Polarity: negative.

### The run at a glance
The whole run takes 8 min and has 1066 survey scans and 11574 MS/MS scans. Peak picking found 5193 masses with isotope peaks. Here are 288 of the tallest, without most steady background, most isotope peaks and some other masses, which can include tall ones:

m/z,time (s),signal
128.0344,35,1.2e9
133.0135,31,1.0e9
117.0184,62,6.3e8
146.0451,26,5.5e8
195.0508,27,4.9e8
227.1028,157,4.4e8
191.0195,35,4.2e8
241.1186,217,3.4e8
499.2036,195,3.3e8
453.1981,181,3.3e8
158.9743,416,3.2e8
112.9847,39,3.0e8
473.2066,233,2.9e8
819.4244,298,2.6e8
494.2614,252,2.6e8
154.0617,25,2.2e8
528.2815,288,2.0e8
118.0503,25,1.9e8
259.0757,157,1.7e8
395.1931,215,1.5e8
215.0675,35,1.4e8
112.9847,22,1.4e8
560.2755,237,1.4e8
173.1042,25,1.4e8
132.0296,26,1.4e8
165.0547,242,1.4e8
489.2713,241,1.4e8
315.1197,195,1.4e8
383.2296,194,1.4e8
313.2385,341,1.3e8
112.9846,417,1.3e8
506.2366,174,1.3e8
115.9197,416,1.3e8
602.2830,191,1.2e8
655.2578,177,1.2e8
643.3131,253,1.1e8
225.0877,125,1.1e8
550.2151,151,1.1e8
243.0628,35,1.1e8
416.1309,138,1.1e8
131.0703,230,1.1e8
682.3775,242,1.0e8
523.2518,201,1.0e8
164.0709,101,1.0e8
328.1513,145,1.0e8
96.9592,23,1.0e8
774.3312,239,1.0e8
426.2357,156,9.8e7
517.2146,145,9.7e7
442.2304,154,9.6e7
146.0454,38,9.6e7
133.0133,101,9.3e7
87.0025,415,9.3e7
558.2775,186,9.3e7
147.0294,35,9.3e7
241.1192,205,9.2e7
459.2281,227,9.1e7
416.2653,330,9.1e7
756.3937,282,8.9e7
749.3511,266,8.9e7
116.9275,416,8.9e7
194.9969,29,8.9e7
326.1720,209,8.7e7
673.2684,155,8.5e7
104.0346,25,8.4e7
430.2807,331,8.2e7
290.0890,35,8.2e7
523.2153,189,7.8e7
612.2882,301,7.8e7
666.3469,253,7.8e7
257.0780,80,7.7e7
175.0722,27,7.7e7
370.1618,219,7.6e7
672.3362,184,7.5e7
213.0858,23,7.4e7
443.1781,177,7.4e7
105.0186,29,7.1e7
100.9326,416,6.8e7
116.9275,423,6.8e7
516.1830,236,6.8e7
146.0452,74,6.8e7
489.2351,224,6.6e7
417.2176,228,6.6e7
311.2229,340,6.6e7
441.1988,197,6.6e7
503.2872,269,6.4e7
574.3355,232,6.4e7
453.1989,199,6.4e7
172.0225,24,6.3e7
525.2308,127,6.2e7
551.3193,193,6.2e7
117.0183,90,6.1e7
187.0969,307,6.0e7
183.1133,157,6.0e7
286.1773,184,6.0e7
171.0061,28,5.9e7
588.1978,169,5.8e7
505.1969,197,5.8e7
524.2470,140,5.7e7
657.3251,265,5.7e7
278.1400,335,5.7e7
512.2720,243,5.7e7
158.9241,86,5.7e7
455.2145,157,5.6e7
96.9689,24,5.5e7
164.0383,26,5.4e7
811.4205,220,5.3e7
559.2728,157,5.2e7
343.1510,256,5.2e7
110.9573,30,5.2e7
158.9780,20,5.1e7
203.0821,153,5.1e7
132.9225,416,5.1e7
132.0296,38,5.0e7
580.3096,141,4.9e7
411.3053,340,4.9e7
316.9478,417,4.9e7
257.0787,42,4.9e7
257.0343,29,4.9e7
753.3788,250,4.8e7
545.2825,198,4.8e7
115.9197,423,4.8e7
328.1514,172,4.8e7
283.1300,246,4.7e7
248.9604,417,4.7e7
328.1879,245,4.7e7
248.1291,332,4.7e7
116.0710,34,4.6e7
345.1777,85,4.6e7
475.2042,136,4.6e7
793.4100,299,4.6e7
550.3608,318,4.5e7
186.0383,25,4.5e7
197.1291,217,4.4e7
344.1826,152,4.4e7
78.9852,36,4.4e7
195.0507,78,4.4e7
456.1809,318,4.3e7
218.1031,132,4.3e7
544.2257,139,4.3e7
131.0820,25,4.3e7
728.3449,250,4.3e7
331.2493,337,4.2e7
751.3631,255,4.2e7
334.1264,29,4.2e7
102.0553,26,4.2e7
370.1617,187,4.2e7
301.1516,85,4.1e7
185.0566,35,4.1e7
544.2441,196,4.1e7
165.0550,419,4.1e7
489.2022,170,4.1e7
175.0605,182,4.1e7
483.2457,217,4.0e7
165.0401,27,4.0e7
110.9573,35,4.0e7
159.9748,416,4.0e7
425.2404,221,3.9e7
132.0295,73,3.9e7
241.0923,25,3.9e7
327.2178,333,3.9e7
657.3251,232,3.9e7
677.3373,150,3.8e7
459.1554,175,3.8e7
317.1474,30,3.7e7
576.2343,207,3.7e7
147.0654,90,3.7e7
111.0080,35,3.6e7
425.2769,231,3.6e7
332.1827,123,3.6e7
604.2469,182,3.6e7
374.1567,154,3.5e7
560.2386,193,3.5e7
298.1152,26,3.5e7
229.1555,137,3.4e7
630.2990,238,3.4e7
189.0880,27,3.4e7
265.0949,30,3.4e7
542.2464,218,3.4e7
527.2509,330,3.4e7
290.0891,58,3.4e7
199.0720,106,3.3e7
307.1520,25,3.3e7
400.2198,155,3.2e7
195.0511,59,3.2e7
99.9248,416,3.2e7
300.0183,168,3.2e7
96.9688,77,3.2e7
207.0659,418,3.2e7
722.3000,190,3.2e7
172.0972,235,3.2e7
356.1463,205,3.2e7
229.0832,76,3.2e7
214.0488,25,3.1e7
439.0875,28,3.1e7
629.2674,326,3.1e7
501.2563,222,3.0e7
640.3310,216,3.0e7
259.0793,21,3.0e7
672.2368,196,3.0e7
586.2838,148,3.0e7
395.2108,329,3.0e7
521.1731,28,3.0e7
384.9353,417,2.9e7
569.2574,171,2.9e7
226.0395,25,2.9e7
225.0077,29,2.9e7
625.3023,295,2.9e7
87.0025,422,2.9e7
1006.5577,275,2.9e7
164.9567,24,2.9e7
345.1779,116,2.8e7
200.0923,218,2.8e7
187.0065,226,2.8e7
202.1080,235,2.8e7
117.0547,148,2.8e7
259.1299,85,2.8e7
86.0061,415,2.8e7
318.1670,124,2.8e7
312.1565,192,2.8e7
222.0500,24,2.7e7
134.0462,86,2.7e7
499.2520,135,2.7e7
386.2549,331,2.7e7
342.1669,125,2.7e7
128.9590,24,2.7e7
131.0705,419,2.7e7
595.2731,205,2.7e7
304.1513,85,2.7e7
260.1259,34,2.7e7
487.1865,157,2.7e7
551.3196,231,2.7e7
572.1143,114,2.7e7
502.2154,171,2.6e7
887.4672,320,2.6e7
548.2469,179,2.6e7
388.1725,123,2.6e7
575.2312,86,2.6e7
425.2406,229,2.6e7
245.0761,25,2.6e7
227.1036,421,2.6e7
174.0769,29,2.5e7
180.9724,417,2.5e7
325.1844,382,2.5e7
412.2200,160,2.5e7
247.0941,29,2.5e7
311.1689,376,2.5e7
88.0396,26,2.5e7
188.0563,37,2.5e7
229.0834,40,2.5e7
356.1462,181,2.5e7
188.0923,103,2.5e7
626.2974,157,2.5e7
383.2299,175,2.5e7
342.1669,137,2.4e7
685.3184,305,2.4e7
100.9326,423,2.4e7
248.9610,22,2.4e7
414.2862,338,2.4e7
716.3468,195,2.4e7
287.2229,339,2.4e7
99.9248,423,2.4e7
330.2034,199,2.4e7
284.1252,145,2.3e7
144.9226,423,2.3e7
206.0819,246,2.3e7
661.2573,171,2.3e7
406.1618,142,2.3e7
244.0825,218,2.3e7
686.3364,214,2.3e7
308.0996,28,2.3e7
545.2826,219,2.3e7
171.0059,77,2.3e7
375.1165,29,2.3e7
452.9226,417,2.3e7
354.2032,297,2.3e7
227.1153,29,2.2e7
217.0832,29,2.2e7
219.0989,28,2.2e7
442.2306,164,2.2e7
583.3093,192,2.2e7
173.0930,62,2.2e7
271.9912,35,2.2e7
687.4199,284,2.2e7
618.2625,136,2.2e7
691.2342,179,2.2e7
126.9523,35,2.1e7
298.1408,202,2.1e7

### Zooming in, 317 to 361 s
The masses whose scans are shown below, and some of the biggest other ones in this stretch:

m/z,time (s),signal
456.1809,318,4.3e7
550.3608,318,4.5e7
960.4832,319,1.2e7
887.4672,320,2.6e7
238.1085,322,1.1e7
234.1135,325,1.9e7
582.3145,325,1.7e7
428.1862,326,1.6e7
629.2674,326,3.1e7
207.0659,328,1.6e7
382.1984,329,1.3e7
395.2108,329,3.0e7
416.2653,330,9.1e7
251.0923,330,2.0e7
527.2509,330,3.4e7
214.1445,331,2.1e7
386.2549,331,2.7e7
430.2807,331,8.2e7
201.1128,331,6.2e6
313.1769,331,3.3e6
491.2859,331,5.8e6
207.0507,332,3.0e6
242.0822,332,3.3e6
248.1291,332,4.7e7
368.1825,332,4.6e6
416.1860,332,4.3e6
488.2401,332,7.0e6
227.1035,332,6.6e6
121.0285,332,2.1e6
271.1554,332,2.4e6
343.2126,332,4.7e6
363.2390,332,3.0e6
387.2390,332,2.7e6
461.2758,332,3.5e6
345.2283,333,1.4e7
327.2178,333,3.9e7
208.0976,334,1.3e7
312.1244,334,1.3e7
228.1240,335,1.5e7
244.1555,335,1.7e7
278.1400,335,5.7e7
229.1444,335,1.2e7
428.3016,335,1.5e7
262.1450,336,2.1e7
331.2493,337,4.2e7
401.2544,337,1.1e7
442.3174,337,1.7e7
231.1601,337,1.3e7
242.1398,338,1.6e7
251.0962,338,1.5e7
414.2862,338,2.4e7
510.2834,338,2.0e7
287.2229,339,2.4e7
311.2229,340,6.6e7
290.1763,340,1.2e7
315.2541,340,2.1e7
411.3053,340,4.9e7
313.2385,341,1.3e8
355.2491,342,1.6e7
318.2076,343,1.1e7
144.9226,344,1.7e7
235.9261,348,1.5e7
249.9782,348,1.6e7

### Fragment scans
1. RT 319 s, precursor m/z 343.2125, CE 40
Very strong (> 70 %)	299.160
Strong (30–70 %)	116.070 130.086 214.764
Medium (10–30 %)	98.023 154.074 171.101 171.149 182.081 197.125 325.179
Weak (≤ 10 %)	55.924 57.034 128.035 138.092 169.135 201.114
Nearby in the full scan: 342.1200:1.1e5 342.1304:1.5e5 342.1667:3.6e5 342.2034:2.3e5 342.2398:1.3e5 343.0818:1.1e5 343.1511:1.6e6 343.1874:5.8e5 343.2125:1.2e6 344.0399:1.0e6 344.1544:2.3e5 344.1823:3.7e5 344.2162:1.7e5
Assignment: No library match. Formula: undetermined. By mass alone: 138.092 C8H12NO-, 116.070 C5H10NO2-, 57.034 C3H5O-. The spectrum may be mixed.

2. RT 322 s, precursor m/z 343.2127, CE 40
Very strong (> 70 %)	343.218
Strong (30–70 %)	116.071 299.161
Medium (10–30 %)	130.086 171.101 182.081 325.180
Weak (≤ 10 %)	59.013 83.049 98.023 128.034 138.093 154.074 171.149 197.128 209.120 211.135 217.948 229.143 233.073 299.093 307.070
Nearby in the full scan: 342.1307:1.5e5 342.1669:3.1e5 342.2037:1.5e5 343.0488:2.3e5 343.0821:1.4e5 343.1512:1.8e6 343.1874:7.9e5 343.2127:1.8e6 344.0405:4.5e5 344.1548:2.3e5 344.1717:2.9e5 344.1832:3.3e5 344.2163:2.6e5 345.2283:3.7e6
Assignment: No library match. Tentative formulas, best first: C19H27N4O2- 0.12. By mass alone: 128.034 C5H6NO3-, 116.071 C5H10NO2-, 59.013 C2H3O2-. The spectrum may be mixed.

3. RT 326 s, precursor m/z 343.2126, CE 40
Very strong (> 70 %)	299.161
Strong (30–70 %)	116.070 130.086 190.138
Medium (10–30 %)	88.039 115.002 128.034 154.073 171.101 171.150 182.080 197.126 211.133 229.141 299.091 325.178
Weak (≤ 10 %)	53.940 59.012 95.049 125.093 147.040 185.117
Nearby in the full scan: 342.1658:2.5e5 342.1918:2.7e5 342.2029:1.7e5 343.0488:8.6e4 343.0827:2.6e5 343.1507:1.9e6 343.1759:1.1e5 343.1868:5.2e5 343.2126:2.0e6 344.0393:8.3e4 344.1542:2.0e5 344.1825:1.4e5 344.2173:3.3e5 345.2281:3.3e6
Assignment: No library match. Tentative formulas, best first: C19H27N4O2- 0.16. By mass alone: 128.034 C5H6NO3-, 116.070 C5H10NO2-, 115.002 C4H3O4-, 88.039 C3H6NO2-, 59.012 C2H3O2-. The spectrum may be mixed.

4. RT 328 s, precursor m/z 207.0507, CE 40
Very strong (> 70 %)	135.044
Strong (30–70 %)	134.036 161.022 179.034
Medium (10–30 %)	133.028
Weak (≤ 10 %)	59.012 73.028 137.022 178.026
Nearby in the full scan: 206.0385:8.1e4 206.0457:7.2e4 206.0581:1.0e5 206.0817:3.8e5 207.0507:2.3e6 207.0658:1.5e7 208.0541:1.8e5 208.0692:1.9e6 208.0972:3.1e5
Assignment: Ion formula C7H11O7-; adduct and structure open. This scan alone may not settle the call. The spectrum may be mixed.

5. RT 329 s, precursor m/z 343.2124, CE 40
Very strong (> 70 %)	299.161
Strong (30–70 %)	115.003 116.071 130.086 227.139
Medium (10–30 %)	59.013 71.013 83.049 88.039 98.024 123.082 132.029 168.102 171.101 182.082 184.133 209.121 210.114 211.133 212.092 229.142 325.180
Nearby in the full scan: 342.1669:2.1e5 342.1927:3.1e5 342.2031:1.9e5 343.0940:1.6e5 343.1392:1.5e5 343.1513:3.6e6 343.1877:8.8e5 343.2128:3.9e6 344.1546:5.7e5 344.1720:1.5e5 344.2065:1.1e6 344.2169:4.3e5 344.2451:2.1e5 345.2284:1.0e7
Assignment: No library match. Formula: undetermined. By mass alone: 116.071 C5H10NO2-, 115.003 C4H3O4-, 98.024 C4H4NO2-, 88.039 C3H6NO2-, 71.013 C3H3O2-, 59.013 C2H3O2-. The spectrum may be mixed.

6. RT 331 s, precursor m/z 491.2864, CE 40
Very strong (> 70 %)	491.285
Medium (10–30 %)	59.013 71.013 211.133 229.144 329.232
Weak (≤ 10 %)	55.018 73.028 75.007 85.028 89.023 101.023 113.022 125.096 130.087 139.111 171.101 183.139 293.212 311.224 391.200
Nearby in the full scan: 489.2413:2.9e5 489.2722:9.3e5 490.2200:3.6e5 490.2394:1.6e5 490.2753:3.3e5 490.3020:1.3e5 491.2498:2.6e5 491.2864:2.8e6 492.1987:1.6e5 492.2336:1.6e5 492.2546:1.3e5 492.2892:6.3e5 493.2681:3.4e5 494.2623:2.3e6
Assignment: C24H43O10-; most likely C24H44O10 as [M-H]-. No structure assigned.
Structure candidates for C24H44O10 [M-H]-, most likely first:
CCCCCC(O)C(C=CC(O)CCCCCCCC(=O)O)OC1OC(CO)C(O)C(O)C1O (in silico): 11%
none of these: 89%
Fragment ions:
55.018 = C3H3O-
59.013 = C2H3O2-
71.013 = C3H3O2-
73.028 = C3H5O2-
75.007 = C2H3O3-
85.028 = C4H5O2-
89.023 = C3H5O3-
101.023 = C4H5O3-
113.022 = C5H5O3-
125.096 = C8H13O-
139.111 = C9H15O-
171.101 = C9H15O3-
183.139 = C11H19O2-
211.133 = C12H19O3-
229.144 = C12H21O4-
293.212 = C18H29O3-
329.232 = C18H33O5-
491.285 = C24H43O10- precursor

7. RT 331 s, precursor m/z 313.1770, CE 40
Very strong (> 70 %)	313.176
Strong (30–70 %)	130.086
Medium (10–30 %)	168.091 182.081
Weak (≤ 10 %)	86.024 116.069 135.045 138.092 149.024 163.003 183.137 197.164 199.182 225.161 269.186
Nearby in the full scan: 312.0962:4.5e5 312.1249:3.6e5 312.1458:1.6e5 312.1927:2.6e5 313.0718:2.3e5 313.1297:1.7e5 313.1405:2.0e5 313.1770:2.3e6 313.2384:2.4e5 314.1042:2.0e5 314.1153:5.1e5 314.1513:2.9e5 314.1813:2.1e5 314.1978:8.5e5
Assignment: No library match. Tentative formulas, best first: C15H25N2O5- 0.52. Top candidate: [M-H]- of C15H26N2O5. Under C15H25N2O5-: fragments: 269.186 C14H25N2O3-, 225.161 C12H21N2O2-, 197.164 C11H21N2O-, 183.137 C11H19O2-, 182.081 C9H12NO3-, 149.024 C8H5O3-, 138.092 C8H12NO-, 135.045 C8H7O2-, 130.086 C6H12NO2-, 116.069 C5H10NO2-, 86.024 C3H4NO2-.

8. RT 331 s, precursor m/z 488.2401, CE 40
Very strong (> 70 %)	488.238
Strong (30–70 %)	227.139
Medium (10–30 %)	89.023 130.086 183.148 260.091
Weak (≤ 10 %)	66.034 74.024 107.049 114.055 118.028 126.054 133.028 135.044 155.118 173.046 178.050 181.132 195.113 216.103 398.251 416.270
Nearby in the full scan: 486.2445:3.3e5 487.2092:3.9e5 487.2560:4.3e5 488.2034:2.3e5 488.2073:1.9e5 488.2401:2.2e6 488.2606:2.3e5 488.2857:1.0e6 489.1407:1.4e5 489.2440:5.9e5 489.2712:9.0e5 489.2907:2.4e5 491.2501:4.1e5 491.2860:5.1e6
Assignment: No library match. Tentative formulas, best first: C25H34N3O7- 0.17. By mass alone: 89.023 C3H5O3-, 74.024 C2H4NO2-. Commonly read as 89.023 (lactate), though other structures fit.

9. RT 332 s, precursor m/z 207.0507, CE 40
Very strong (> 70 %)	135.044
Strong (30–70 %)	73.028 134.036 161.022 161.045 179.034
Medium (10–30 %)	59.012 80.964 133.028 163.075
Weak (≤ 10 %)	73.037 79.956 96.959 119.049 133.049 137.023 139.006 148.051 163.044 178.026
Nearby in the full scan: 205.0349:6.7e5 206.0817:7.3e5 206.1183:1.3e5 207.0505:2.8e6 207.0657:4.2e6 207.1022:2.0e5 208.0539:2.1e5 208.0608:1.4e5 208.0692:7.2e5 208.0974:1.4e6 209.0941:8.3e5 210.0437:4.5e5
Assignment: Ion formula C7H11O7-; adduct and structure open. This scan alone may not settle the call. The spectrum may be mixed.

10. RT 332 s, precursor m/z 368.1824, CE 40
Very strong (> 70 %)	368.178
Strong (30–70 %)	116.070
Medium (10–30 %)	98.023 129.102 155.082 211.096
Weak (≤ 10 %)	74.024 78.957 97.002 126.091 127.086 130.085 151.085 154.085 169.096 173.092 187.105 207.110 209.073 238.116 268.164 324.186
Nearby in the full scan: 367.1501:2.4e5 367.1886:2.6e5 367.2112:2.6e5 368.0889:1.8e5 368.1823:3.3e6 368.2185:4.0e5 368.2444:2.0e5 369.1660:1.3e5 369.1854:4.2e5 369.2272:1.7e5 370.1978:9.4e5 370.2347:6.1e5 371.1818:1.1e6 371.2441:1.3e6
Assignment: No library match. Tentative formulas, best first: C17H26N3O6- 0.33. By mass alone: 116.070 C5H10NO2-, 74.024 C2H4NO2-. Commonly read as 74.024 (glycinate), though other structures fit.

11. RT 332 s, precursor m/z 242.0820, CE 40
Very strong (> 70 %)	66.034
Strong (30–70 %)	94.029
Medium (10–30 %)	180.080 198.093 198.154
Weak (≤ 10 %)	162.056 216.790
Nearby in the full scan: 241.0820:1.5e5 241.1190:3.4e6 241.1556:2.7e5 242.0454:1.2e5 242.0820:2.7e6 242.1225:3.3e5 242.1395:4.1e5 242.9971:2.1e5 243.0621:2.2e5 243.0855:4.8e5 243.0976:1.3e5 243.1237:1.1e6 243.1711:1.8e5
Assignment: C14H12NO3-; most likely C14H13NO3 as [M-H]-. No structure assigned.
Fragment ions:
66.034 = C4H4N-
94.029 = C5H4NO-
180.080 = C13H10N- (loss of CH2O3)

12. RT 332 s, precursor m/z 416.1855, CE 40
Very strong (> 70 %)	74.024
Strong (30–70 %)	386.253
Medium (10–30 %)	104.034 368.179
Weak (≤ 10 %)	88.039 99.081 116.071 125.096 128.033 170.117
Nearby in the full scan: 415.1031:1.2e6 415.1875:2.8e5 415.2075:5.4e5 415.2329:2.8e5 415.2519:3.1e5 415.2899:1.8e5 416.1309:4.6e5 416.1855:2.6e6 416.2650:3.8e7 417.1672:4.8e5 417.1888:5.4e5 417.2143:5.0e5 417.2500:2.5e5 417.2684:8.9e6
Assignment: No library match. Formula: undetermined. By mass alone: 104.034 C3H6NO3-, 74.024 C2H4NO2-. Commonly read as 74.024 (glycinate), though other structures fit. The spectrum may be mixed.

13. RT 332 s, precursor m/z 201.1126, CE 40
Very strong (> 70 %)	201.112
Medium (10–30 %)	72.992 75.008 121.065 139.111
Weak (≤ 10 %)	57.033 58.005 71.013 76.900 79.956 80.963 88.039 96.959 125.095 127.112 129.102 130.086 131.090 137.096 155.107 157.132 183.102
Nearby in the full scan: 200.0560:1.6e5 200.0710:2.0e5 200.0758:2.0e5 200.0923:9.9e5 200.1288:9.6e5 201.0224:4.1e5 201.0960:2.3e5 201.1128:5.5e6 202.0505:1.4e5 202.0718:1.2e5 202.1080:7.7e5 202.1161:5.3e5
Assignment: Ion formula C10H17O4-; adduct and structure open. This scan alone may not settle the call.
Fragment ions:
57.033 = C3H5O-
71.013 = C3H3O2-
72.992 = C2HO3-
75.008 = C2H3O3-
121.065 = C8H9O-
125.095 = C8H13O- (loss of C2H4O3)
127.112 = C8H15O- (loss of C2H2O3)
137.096 = C9H13O- (loss of CH2O2 + H2O)
139.111 = C9H15O- (loss of CH2O3)
155.107 = C9H15O2- (loss of CH2O2)
183.102 = C10H15O3- (loss of H2O)
201.112 = C10H17O4- precursor

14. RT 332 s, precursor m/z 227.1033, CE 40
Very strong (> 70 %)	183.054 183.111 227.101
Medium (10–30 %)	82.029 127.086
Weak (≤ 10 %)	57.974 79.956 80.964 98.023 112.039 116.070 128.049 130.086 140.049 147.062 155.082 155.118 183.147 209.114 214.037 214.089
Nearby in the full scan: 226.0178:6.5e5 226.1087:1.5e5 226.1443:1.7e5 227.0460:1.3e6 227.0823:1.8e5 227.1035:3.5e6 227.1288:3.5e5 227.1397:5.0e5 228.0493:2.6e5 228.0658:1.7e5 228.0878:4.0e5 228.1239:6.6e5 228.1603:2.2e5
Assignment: Ion formula C10H15N2O4-; adduct and structure open. Class: Carboxylic acids and derivatives. This scan alone may not settle the call.
Fragment ions:
82.029 = C4H4NO-
112.039 = C5H6NO2-
116.070 = C5H10NO2-
127.086 = C6H11N2O-
183.111 = C9H15N2O2- (loss of CO2)
227.101 = C10H15N2O4- precursor

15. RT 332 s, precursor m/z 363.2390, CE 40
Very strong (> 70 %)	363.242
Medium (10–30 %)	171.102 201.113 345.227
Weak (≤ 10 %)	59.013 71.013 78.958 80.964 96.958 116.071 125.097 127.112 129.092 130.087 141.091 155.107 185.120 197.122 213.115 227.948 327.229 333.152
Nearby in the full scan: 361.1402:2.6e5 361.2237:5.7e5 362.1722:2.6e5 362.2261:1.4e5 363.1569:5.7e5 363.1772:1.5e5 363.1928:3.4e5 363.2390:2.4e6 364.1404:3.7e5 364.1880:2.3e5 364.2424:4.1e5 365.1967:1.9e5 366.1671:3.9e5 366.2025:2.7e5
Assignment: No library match. Tentative formulas, best first: C18H35O7- 0.58; C19H31N4O3- 0.41. Top candidate: [M-H]- of C18H36O7. Under C18H35O7-: assigned product ions: 345.227 C18H33O6-, 201.113 C10H17O4-, 171.102 C9H15O3-, 155.107 C9H15O2-, 141.091 C8H13O2-, 129.092 C7H13O2-, 127.112 C8H15O-, 125.097 C8H13O-, 71.013 C3H3O2-, 59.013 C2H3O2-. Neutral losses: H2O to 345.227.

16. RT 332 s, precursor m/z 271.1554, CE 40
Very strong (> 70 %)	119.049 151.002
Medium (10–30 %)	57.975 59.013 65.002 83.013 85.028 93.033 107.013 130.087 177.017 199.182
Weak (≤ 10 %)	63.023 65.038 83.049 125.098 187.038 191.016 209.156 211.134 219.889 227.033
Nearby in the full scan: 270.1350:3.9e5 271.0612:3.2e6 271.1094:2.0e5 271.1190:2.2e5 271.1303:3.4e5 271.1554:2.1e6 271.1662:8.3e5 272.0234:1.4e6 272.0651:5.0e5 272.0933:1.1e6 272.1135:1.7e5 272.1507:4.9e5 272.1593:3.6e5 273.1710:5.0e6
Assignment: Ion formula C14H23O5-; adduct and structure open. Another ion of the same compound would help confirm this. The spectrum may be mixed.
Fragment ions:
59.013 = C2H3O2-
63.023 = C5H3-
65.002 = C4HO-
65.038 = C5H5-
83.013 = C4H3O2-
83.049 = C5H7O-
85.028 = C4H5O2-
93.033 = C6H5O-
119.049 = C8H7O-

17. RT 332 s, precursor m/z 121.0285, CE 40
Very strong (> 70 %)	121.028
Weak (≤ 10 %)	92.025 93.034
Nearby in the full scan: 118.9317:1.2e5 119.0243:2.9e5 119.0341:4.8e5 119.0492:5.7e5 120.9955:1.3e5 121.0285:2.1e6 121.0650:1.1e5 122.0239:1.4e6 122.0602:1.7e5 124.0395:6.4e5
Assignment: C7H5O2-; most likely C7H6O2 as [M-H]-. No structure assigned.
Fragment ions:
93.034 = C6H5O- (loss of CO)
121.028 = C7H5O2- precursor

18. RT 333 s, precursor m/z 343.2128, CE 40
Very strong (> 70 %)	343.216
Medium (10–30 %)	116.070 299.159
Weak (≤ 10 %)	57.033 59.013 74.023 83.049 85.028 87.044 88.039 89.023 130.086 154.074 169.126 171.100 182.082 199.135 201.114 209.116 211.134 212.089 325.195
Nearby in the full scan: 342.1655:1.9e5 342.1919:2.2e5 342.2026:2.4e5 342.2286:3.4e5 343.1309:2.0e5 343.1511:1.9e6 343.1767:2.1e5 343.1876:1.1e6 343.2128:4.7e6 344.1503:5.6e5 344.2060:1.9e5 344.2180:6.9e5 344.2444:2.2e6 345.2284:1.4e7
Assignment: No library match. Tentative formulas, best first: C19H27N4O2- 0.16. By mass alone: 116.070 C5H10NO2-, 89.023 C3H5O3-, 88.039 C3H6NO2-, 87.044 C4H7O2-, 74.023 C2H4NO2-, 59.013 C2H3O2-, 57.033 C3H5O-.

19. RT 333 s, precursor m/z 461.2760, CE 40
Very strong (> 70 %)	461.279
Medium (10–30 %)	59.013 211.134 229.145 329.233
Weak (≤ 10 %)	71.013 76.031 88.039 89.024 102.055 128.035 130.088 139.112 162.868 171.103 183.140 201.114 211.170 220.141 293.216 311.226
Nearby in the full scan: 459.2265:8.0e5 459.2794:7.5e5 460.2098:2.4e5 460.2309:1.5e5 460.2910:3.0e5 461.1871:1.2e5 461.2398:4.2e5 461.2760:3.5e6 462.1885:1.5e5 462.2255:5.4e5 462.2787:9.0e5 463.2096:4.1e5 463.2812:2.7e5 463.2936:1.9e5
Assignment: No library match. Tentative formulas, best first: C24H37N4O5- 0.15. Neutral losses: C5H8O4 to 329.233. By mass alone: 102.055 C4H8NO2-, 89.024 C3H5O3-, 88.039 C3H6NO2-, 71.013 C3H3O2-, 59.013 C2H3O2-. Commonly read as 89.024 (lactate), though other structures fit.

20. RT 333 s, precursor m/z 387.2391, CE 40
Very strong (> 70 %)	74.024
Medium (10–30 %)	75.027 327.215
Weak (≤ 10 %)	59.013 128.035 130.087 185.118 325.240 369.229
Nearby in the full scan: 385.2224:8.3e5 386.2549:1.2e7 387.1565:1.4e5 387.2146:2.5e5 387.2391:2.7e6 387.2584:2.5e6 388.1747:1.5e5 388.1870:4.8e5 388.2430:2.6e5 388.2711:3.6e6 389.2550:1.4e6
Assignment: Ion formula probably C20H35O7-. Another ion of the same compound would help confirm this. The spectrum may be mixed.

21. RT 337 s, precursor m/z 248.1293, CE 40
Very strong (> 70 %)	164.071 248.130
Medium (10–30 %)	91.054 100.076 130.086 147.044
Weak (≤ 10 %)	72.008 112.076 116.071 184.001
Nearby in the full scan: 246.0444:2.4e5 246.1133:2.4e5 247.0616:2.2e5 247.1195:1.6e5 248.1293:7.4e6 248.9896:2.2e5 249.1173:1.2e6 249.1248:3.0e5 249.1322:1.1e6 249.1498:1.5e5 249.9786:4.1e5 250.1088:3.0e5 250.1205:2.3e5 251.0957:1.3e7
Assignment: Tentative: 2-pentanamido-3-phenylpropanoic acid (C14H19NO3, [M-H]-), OC(=O)C(Cc1ccccc1)NC(=O)CCCC, or a close isomer.
Fragment ions:
72.008 = C2H2NO2-
91.054 = C7H7-
100.076 = C5H10NO-
112.076 = C6H10NO-
147.044 = C9H7O2-
164.071 = C9H10NO2- (loss of C5H8O)

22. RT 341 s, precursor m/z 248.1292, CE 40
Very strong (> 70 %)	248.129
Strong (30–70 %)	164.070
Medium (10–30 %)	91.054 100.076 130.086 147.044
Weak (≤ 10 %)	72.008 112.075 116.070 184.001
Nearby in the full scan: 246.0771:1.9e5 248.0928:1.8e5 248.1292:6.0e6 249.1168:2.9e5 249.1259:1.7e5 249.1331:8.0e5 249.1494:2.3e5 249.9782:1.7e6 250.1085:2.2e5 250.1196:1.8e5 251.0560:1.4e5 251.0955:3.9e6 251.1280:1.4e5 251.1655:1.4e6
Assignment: [M-H]- of C14H19NO3. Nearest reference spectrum 2-pentanamido-3-phenylpropanoic acid, CCCCC(=O)NC(Cc1ccccc1)C(=O)O; the fit is partial, so an isomer is as likely.
Fragment ions:
91.054 = C7H7-
100.076 = C5H10NO-
112.075 = C6H10NO-
147.044 = C9H7O2-
164.070 = C9H10NO2- (loss of C5H8O)
248.129 = C14H18NO3- precursor

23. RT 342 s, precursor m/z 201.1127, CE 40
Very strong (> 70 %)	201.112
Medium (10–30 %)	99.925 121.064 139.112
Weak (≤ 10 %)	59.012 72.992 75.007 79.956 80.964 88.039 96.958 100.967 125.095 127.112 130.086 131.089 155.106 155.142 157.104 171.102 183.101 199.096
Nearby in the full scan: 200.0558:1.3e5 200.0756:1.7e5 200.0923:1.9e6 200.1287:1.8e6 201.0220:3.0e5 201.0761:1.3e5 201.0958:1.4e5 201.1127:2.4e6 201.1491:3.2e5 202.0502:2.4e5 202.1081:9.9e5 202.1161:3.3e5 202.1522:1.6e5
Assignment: Ion formula C10H17O4-; adduct and structure open.
Fragment ions:
59.012 = C2H3O2-
72.992 = C2HO3-
75.007 = C2H3O3-
121.064 = C8H9O-
125.095 = C8H13O- (loss of C2H4O3)
127.112 = C8H15O- (loss of C2H2O3)
139.112 = C9H15O- (loss of CH2O3)
155.106 = C9H15O2- (loss of CH2O2)
171.102 = C9H15O3- (loss of CH2O)
183.101 = C10H15O3- (loss of H2O)
201.112 = C10H17O4- precursor

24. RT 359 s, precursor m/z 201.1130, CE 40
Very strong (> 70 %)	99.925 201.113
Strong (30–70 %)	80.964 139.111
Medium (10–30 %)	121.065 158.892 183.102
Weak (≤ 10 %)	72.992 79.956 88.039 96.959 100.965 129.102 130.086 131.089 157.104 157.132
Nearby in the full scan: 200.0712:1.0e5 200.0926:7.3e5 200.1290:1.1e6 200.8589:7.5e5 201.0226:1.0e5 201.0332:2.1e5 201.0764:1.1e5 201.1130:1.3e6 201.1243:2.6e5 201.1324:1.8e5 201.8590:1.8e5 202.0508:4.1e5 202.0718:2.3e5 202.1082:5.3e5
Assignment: Ion formula C10H17O4-; adduct and structure open. Possibly formed in the source. The spectrum may be mixed.

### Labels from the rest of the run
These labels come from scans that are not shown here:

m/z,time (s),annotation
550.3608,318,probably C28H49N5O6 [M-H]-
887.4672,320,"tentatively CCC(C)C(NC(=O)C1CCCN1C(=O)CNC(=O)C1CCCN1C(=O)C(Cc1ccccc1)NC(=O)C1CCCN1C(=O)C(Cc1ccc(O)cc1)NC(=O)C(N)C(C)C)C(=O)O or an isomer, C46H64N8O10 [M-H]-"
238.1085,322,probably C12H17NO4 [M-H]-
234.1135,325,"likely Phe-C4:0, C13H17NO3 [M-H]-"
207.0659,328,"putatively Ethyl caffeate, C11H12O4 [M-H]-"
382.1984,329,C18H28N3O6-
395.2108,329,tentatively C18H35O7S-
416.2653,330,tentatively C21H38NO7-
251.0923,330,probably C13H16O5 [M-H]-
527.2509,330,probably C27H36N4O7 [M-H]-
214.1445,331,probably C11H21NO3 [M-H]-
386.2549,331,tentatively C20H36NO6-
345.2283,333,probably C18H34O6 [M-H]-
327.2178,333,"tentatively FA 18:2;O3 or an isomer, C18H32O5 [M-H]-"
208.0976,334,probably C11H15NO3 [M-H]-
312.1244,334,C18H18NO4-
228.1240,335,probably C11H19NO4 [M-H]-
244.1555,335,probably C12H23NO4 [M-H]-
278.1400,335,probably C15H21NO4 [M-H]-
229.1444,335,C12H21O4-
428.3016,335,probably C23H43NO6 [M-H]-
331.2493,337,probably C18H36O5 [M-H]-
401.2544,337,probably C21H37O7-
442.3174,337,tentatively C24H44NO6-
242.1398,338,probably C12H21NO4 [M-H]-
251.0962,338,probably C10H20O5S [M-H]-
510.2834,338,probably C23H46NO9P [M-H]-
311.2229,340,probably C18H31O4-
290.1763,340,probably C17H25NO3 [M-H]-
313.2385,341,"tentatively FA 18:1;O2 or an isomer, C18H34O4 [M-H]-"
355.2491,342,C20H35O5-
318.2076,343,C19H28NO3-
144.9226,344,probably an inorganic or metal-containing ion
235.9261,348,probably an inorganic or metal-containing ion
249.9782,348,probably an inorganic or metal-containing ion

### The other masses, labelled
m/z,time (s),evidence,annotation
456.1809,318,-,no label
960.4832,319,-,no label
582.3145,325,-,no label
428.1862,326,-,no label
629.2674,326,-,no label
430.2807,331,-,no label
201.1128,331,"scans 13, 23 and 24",probably C10H17O4-
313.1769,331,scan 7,no label
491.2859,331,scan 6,probably C24H44O10 [M-H]-
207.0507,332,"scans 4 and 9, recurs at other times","probably C7H11O7- (the spectrum may be mixed) (perhaps background, or a peak's tail)"
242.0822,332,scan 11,probably C14H13NO3 [M-H]-
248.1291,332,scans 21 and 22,"tentatively 2-pentanamido-3-phenylpropanoic acid or an isomer, C14H19NO3 [M-H]-"
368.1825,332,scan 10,no label
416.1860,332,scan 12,no label
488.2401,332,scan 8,no label
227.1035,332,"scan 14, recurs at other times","probably C10H15N2O4- (perhaps background, or a peak's tail)"
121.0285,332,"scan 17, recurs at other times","probably C7H6O2 [M-H]- (perhaps background, or a peak's tail)"
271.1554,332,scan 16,probably C14H23O5- (the spectrum may be mixed)
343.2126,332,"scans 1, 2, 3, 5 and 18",no label
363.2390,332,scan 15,no label
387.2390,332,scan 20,tentatively C20H35O7- (the spectrum may be mixed)
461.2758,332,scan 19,no label
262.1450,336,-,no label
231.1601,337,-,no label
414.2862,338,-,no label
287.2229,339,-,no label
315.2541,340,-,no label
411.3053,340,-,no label